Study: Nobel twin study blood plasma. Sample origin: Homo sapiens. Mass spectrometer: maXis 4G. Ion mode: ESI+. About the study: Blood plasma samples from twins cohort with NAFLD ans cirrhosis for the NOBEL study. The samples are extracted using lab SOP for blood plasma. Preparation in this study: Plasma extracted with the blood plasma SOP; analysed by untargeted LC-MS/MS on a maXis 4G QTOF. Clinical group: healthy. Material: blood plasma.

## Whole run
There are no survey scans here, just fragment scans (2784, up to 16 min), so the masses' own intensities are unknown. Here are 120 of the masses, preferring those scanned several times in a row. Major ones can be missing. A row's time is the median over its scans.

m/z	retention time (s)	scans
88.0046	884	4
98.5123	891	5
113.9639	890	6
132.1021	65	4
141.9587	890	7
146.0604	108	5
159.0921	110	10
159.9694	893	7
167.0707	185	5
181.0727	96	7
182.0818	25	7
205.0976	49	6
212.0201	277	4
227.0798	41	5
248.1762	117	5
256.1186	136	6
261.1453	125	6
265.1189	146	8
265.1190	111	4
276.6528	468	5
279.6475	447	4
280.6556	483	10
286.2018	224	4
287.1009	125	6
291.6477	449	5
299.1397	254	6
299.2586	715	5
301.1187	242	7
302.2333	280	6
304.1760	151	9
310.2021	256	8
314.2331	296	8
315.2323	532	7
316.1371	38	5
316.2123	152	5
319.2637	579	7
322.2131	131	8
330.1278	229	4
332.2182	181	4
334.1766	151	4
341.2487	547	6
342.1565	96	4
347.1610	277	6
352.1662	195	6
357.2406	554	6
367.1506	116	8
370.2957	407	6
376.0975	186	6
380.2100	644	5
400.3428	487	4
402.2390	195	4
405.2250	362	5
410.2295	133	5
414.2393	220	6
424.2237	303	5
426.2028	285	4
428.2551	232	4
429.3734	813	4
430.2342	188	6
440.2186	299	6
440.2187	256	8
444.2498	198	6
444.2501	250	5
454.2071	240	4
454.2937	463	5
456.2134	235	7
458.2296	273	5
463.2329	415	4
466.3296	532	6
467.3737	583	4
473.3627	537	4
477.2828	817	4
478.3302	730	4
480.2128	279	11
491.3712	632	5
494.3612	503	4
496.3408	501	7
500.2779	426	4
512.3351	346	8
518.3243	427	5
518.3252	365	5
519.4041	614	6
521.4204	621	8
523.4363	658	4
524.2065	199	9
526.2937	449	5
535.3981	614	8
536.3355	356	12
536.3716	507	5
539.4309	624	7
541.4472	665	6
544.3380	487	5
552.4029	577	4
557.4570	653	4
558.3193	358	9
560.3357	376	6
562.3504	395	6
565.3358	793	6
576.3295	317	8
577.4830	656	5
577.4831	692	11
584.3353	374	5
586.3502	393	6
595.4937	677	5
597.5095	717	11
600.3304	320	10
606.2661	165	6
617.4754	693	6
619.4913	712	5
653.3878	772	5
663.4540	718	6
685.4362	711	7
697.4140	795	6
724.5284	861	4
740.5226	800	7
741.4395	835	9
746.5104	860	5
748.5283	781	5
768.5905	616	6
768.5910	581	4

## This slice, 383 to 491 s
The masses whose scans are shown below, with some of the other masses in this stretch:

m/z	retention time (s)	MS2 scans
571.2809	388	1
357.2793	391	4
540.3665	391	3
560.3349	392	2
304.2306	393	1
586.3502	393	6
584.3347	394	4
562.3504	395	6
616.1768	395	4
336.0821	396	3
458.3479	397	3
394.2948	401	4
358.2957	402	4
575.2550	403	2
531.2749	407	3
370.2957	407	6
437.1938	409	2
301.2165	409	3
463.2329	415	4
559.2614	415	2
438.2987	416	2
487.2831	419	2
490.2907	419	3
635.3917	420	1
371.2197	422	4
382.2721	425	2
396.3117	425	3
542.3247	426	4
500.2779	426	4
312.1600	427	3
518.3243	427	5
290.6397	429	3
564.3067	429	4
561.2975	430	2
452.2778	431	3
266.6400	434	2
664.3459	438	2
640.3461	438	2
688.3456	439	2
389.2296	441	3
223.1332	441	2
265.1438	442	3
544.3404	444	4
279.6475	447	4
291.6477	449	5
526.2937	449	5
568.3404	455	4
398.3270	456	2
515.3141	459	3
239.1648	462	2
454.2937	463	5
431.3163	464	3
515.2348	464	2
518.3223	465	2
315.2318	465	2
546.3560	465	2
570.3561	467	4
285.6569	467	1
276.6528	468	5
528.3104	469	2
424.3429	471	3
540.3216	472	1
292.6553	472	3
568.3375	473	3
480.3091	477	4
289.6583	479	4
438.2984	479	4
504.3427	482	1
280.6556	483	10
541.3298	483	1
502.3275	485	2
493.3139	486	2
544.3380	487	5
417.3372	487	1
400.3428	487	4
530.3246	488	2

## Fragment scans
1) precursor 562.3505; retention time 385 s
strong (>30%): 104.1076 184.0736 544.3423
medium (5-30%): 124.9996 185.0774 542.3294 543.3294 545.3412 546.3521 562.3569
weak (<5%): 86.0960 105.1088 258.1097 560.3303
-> Probably PC 20:2, C28H52NO8P, as [M+H]+.
Fragment ions: m/z 104.1076 C5H14NO+; m/z 124.9996 C2H6O4P+; m/z 184.0736 C5H15NO4P+; m/z 544.3423 C28H51NO7P+ loss of H2O; m/z 562.3569 C28H53NO8P+ (precursor)

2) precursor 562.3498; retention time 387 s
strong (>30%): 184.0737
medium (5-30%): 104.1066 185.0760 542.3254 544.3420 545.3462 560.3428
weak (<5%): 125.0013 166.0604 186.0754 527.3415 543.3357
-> Probably PC 20:2, C28H52NO8P, as [M+H]+.
Fragment ions: m/z 104.1066 C5H14NO+; m/z 184.0737 C5H15NO4P+; m/z 544.3420 C28H51NO7P+ loss of H2O

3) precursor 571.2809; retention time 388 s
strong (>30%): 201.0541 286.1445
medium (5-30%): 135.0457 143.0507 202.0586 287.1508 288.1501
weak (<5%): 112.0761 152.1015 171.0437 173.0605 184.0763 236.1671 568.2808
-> Ion formula C34H39N2O6+; adduct and structure open. Likely class: Benzodioxoles.
Fragment ions: m/z 201.0541 C12H9O3+; m/z 286.1445 C17H20NO3+

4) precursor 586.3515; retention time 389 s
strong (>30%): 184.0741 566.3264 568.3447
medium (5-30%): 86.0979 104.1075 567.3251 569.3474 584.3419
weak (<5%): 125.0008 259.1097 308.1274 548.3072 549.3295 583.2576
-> C30H53NO8P+; most likely C30H52NO8P as [M+H]+. No structure assigned.

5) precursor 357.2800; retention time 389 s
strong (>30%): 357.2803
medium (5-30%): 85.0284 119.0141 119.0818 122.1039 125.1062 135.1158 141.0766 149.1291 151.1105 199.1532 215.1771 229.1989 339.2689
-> Best ion formula, uncertain: C24H37O2+. This scan alone may not settle the call.

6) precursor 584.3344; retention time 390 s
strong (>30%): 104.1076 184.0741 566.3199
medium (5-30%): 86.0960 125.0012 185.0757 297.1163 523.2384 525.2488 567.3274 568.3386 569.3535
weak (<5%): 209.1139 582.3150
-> Elutes with scan 1, and together they fit one molecule, C28H52NO8P, as [M+H]+ there and [M+Na]+ here. Going by this scan only: Best ion formula, uncertain: C30H51NO8P+. This scan alone may not settle the call.
Fragment ions: m/z 86.0960 C5H12N+; m/z 104.1076 C5H14NO+; m/z 184.0741 C5H15NO4P+

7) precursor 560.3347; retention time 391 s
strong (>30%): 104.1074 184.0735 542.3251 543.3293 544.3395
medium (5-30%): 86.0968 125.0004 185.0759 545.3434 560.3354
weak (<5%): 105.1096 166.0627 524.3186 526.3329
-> Probably LPC 20:4;O, C28H50NO8P, as [M+H]+.
Fragment ions: m/z 86.0968 C5H12N+; m/z 104.1074 C5H14NO+; m/z 125.0004 C2H6O4P+; m/z 184.0735 C5H15NO4P+; m/z 542.3251 C28H49NO7P+ loss of H2O; m/z 560.3354 C28H51NO8P+ (precursor)

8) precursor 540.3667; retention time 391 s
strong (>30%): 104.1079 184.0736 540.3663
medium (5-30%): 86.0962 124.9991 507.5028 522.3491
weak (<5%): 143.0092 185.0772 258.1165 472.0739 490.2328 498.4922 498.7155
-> Ion formula C26H55NO8P+; adduct and structure open. This scan alone may not settle the call.
Fragment ions: m/z 86.0962 C5H12N+; m/z 104.1079 C5H14NO+; m/z 124.9991 C2H6O4P+; m/z 184.0736 C5H15NO4P+; m/z 540.3663 C26H55NO8P+ (precursor)

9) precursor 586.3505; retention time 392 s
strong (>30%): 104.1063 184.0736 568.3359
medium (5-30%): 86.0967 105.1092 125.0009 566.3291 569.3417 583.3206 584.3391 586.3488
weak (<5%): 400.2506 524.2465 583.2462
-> Tentatively the lipid PC 22:4 (C30H52NO8P, [M+H]+). This scan alone may not settle the call.
Fragment ions: m/z 86.0967 C5H12N+; m/z 104.1063 C5H14NO+; m/z 125.0009 C2H6O4P+; m/z 184.0736 C5H15NO4P+; m/z 586.3488 C30H53NO8P+ (precursor)

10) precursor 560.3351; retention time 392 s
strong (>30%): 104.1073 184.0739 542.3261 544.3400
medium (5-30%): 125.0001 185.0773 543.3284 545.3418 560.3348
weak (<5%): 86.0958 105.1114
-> Probably LPC 20:4;O, C28H50NO8P, as [M+H]+.
Fragment ions: m/z 104.1073 C5H14NO+; m/z 125.0001 C2H6O4P+; m/z 184.0739 C5H15NO4P+; m/z 542.3261 C28H49NO7P+ loss of H2O

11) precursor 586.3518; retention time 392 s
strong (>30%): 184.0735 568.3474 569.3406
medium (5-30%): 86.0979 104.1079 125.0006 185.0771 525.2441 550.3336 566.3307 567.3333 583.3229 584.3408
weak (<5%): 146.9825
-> C30H53NO8P+; most likely C30H52NO8P as [M+H]+. No structure assigned. Likely class: Glycerophospholipids. This scan alone may not settle the call.
Fragment ions: m/z 104.1079 C5H14NO+; m/z 125.0006 C2H6O4P+; m/z 184.0735 C5H15NO4P+; m/z 567.3333 C30H50NO7P+•

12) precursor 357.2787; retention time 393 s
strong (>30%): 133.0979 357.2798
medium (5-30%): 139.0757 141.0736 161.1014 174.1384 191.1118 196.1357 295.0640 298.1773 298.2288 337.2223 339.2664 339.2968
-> Ion formula C24H37O2+; adduct and structure open. This scan alone may not settle the call. Much of the strong signal is not assigned to this ion.

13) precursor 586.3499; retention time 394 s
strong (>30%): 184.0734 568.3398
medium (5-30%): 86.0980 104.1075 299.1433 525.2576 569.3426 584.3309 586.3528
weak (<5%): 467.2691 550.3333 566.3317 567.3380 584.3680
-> C30H53NO8P+; most likely C30H52NO8P as [M+H]+. No structure assigned.
Fragment ions: m/z 104.1075 C5H14NO+; m/z 184.0734 C5H15NO4P+; m/z 299.1433 C22H19O+; m/z 568.3398 C30H51NO7P+ loss of H2O; m/z 586.3528 C30H53NO8P+ (precursor)

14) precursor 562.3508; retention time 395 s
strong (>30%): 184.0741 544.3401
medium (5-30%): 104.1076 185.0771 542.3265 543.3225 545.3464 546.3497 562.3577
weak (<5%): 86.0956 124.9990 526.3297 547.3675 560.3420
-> Probably PC 20:2, C28H52NO8P, as [M+H]+.
Fragment ions: m/z 104.1076 C5H14NO+; m/z 184.0741 C5H15NO4P+; m/z 544.3401 C28H51NO7P+ loss of H2O; m/z 562.3577 C28H53NO8P+ (precursor)

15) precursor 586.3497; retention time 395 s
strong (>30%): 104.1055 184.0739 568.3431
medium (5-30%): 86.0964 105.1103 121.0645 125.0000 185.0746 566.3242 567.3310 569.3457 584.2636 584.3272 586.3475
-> C30H53NO8P+; most likely C30H52NO8P as [M+H]+. No structure assigned.

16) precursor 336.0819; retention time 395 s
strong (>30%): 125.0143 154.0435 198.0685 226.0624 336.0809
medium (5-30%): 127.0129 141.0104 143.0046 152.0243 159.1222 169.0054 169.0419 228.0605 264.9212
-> C17H19ClNO2S+; most likely C17H18ClNO2S as [M+H]+. No structure assigned. Likely class: Carboxylic acids and derivatives.
Chance of each structure for C17H18ClNO2S [M+H]+: ethyl clopidogrel, CCOC(=O)C(c1ccccc1Cl)N1CCc2sccc2C1, p=39%; CCOC(=O)C(c1ccccc1Cl)N1CCc2ccsc2C1, p=25%; not listed, p=36%
Fragment ions: m/z 141.0104 C7H6ClO+; m/z 143.0046 C5H5NO2S+•; m/z 169.0054 C8H6ClO2+; m/z 169.0419 C9H10ClO+; m/z 198.0685 C10H13ClNO+; m/z 226.0624 C11H13ClNO2+; m/z 228.0605 C11H15ClNS+; m/z 336.0809 C17H19ClNO2S+ (precursor)

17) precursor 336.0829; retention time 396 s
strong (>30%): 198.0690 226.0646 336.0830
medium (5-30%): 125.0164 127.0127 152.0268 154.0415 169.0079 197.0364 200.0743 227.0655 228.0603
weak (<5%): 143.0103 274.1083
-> C17H19ClNO2S+; most likely C17H18ClNO2S as [M+H]+. No structure assigned.

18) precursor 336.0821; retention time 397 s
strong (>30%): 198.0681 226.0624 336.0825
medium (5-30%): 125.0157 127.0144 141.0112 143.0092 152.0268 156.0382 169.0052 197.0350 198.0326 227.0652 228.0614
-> Likely ethyl clopidogrel, CCOC(=O)C(c1ccccc1Cl)N1CCc2sccc2C1 (C17H18ClNO2S, [M+H]+).
Chance of each structure for C17H18ClNO2S [M+H]+: ethyl clopidogrel, CCOC(=O)C(c1ccccc1Cl)N1CCc2sccc2C1, p=81%; not listed, p=19%
Fragment ions: m/z 125.0157 C7H6Cl+ chlorobenzyl; m/z 141.0112 C7H6ClO+; m/z 152.0268 C8H7ClN+; m/z 169.0052 C8H6ClO2+; m/z 198.0326 C9H9ClNO2+; m/z 198.0681 C10H13ClNO+; m/z 226.0624 C11H13ClNO2+; m/z 228.0614 C11H15ClNS+; m/z 336.0825 C17H19ClNO2S+ (precursor)

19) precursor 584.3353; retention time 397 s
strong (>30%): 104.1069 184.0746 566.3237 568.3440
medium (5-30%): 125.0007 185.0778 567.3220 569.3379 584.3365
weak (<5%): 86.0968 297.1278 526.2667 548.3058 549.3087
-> This mass peaks at the same time as that of scan 1, and together they fit one molecule, C28H52NO8P, as [M+H]+ there and [M+Na]+ here. Going by this scan only: Ion formula C30H51NO8P+; adduct and structure open. Likely class: Glycerophospholipids. This scan alone may not settle the call.
Fragment ions: m/z 86.0968 C5H12N+; m/z 104.1069 C5H14NO+; m/z 125.0007 C2H6O4P+; m/z 184.0746 C5H15NO4P+; m/z 297.1278 C22H17O+; m/z 566.3237 C30H49NO7P+ loss of H2O; m/z 584.3365 C30H51NO8P+ (precursor)

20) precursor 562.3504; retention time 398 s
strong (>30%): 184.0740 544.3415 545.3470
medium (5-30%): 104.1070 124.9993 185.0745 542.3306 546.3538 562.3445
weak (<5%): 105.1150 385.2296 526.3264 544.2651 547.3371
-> Probably PC 20:2, C28H52NO8P, as [M+H]+.
Fragment ions: m/z 104.1070 C5H14NO+; m/z 124.9993 C2H6O4P+; m/z 184.0740 C5H15NO4P+; m/z 544.3415 C28H51NO7P+ loss of H2O; m/z 562.3445 C28H53NO8P+ (precursor)

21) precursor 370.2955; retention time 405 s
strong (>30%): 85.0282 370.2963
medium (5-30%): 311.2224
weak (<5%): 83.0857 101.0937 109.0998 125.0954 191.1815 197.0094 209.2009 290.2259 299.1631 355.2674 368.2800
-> Ion formula C21H40NO4+; adduct and structure open.
Fragment ions: m/z 83.0857 C6H11+; m/z 85.0282 C4H5O2+; m/z 311.2224 C18H31O4+ loss of C3H9N; m/z 370.2963 C21H40NO4+ (precursor)

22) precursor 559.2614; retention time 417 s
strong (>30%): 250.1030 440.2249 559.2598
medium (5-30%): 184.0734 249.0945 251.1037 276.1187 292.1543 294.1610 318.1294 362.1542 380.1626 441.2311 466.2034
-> C33H36FN2O5+; most likely C33H35FN2O5 as [M+H]+. No structure assigned. Likely class: Pyrroles.
Fragment ions: m/z 249.0945 C17H12FN+•; m/z 250.1030 C17H13FN+; m/z 276.1187 C19H15FN+; m/z 292.1543 C16H22NO4+; m/z 318.1294 C21H17FNO+; m/z 362.1542 C26H20NO+; m/z 380.1626 C23H24O5+•; m/z 440.2249 C26H31FNO4+; m/z 559.2598 C33H36FN2O5+ (precursor)

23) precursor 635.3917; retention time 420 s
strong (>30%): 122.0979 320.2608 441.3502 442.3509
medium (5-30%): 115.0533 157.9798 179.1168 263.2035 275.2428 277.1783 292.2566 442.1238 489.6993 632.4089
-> Unassigned.

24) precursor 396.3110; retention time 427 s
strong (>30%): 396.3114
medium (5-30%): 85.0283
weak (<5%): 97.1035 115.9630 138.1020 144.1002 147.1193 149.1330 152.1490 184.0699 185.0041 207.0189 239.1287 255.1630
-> Ion formula C23H42NO4+; adduct and structure open. Likely class: Fatty Acyls.
Fragment ions: m/z 85.0283 C4H5O2+; m/z 149.1330 C11H17+; m/z 239.1287 C13H19O4+; m/z 396.3114 C23H42NO4+ (precursor)

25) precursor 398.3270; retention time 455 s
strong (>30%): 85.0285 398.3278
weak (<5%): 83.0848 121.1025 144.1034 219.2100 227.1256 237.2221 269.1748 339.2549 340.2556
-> C23H44NO4+; most likely C23H44NO4 as [M]+. No structure assigned. Likely class: Fatty Acyls.
Fragment ions: m/z 85.0285 C4H5O2+; m/z 237.2221 C16H29O+; m/z 398.3278 C23H44NO4+ (precursor)

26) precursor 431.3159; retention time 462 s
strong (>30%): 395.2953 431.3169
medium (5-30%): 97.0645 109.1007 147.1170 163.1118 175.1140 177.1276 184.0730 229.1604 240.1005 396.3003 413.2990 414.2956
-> Ion formula C27H43O4+; adduct and structure open.
Fragment ions: m/z 97.0645 C6H9O+; m/z 109.1007 C8H13+; m/z 147.1170 C11H15+; m/z 163.1118 C11H15O+; m/z 177.1276 C12H17O+; m/z 395.2953 C27H39O2+ loss of 2 H2O; m/z 431.3169 C27H43O4+ (precursor)

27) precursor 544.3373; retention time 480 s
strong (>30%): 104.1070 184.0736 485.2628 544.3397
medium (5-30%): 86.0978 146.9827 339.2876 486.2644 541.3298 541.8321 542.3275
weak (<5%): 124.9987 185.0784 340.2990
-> C26H52NNaO7P+; most likely C26H52NO7P as [M+Na]+. No structure assigned. Likely class: Glycerophospholipids.
Fragment ions: m/z 104.1070 C5H14NO+; m/z 146.9827 C2H5NaO4P+; m/z 339.2876 C19H40NaO3+; m/z 544.3397 C26H52NNaO7P+ (precursor)

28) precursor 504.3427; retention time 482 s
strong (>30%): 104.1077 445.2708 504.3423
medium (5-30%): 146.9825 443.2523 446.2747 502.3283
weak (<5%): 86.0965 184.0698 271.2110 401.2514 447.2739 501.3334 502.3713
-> Tentatively the lipid LPC O-16:0 (C24H52NO6P, [M+Na]+).
Fragment ions: m/z 86.0965 C5H12N+; m/z 104.1077 C5H14NO+; m/z 146.9825 C2H5NaO4P+; m/z 445.2708 C21H43NaO6P+ loss of C3H9N; m/z 504.3423 C24H52NNaO6P+ (precursor)

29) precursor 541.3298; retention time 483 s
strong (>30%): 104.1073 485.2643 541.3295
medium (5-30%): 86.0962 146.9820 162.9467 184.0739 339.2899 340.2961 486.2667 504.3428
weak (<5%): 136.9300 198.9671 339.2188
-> By mass alone: 104.1073 C5H14NO+, 86.0962 C5H12N+.

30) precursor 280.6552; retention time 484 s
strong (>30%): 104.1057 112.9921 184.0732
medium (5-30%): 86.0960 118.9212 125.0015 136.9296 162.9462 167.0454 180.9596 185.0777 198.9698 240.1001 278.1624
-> Reads as inorganic or metal-containing ion.

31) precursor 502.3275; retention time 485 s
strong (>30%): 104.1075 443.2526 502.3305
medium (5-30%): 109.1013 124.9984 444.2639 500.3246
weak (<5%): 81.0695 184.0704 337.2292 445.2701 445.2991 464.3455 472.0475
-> Probably LPC O-16:1, C24H50NO6P, as [M+Na]+.
Fragment ions: m/z 81.0695 C6H9+; m/z 104.1075 C5H14NO+; m/z 109.1013 C8H13+; m/z 443.2526 C21H41NaO6P+ loss of C3H9N

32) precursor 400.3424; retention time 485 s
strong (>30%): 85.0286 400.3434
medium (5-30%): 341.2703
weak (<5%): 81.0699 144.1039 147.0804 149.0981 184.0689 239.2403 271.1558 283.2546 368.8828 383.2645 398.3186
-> Ion formula C23H46NO4+; adduct and structure open. Likely class: Fatty Acyls. This scan alone may not settle the call.
Fragment ions: m/z 85.0286 C4H5O2+; m/z 400.3434 C23H46NO4+ (precursor)

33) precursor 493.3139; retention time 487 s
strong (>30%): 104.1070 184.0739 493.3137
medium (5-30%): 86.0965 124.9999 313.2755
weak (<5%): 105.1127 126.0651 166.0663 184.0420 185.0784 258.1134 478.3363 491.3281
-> By mass alone: 104.1070 C5H14NO+, 86.0965 C5H12N+.

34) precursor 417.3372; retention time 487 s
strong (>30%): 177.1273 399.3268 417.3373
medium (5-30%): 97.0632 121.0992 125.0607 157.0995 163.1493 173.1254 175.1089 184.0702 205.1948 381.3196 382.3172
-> C27H45O3+; most likely C27H44O3 as [M+H]+. No structure assigned.

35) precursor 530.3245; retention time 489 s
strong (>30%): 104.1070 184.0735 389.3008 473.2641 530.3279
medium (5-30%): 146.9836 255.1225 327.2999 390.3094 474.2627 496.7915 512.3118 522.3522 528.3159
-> Best ion formula, uncertain: C27H49NO7P+.

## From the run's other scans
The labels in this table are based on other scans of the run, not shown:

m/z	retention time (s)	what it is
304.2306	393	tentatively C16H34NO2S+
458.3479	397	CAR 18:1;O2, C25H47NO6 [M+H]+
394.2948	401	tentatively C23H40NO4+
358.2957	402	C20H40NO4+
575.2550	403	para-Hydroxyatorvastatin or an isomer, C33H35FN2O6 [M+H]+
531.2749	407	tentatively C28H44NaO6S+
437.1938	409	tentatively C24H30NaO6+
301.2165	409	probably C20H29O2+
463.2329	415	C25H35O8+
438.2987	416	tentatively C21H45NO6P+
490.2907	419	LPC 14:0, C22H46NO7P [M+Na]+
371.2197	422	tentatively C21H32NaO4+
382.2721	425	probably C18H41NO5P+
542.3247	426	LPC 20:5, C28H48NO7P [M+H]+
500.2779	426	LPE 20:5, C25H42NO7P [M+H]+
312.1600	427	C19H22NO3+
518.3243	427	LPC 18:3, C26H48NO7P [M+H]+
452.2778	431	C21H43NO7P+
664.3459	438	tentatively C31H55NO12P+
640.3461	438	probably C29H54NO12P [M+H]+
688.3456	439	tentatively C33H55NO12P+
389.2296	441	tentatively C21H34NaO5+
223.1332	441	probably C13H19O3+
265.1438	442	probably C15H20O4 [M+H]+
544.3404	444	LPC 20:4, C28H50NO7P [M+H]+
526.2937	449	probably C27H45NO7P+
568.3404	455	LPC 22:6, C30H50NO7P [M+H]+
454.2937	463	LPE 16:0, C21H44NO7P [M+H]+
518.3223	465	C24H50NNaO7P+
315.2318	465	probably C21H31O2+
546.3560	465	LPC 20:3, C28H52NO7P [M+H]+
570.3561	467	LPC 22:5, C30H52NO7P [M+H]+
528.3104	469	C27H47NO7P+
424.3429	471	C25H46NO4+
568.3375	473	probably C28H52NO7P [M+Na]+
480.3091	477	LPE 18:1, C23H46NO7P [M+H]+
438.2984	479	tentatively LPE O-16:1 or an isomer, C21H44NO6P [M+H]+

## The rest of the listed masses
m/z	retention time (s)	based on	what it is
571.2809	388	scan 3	C34H39N2O6+
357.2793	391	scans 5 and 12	tentatively C24H37O2+
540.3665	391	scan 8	probably C26H55NO8P+
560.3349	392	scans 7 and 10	likely LPC 20:4;O, C28H50NO8P [M+H]+
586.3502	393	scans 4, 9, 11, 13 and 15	tentatively PC 22:4, C30H52NO8P [M+H]+
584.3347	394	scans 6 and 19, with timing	tentatively C30H51NO8P+, though it may just be [M+Na]+ of the molecule that gives 562.3504 (likely PC 20:2)
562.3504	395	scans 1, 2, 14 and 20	likely PC 20:2, C28H52NO8P [M+H]+
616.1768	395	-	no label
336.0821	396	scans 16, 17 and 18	likely ethyl clopidogrel, C17H18ClNO2S [M+H]+
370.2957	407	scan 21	C21H40NO4+
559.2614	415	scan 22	probably C33H35FN2O5 [M+H]+
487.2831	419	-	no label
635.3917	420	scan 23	no label
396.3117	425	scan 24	C23H42NO4+
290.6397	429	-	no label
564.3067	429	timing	probably [M+Na]+ of the molecule that gives 542.3247 (LPC 20:5)
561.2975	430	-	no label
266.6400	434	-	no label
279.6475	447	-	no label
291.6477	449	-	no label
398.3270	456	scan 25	probably C23H44NO4 [M]+
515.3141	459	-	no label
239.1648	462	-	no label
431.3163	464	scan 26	C27H43O4+
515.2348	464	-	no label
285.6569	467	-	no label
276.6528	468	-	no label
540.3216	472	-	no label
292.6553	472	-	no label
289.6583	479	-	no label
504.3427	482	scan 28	tentatively LPC O-16:0, C24H52NO6P [M+Na]+
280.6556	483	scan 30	probably an inorganic or metal-containing ion
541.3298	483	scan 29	no label
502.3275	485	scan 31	likely LPC O-16:1, C24H50NO6P [M+Na]+
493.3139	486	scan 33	no label
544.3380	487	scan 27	probably C26H52NO7P [M+Na]+
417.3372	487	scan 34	probably C27H44O3 [M+H]+
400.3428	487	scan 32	probably C23H46NO4+
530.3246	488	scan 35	tentatively C27H49NO7P+

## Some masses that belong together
- At 426 s, 2 masses probably come from one molecule, LPC 20:5 (C28H48NO7P): 542.3247 [M+H]+ and 564.3067 [M+Na]+.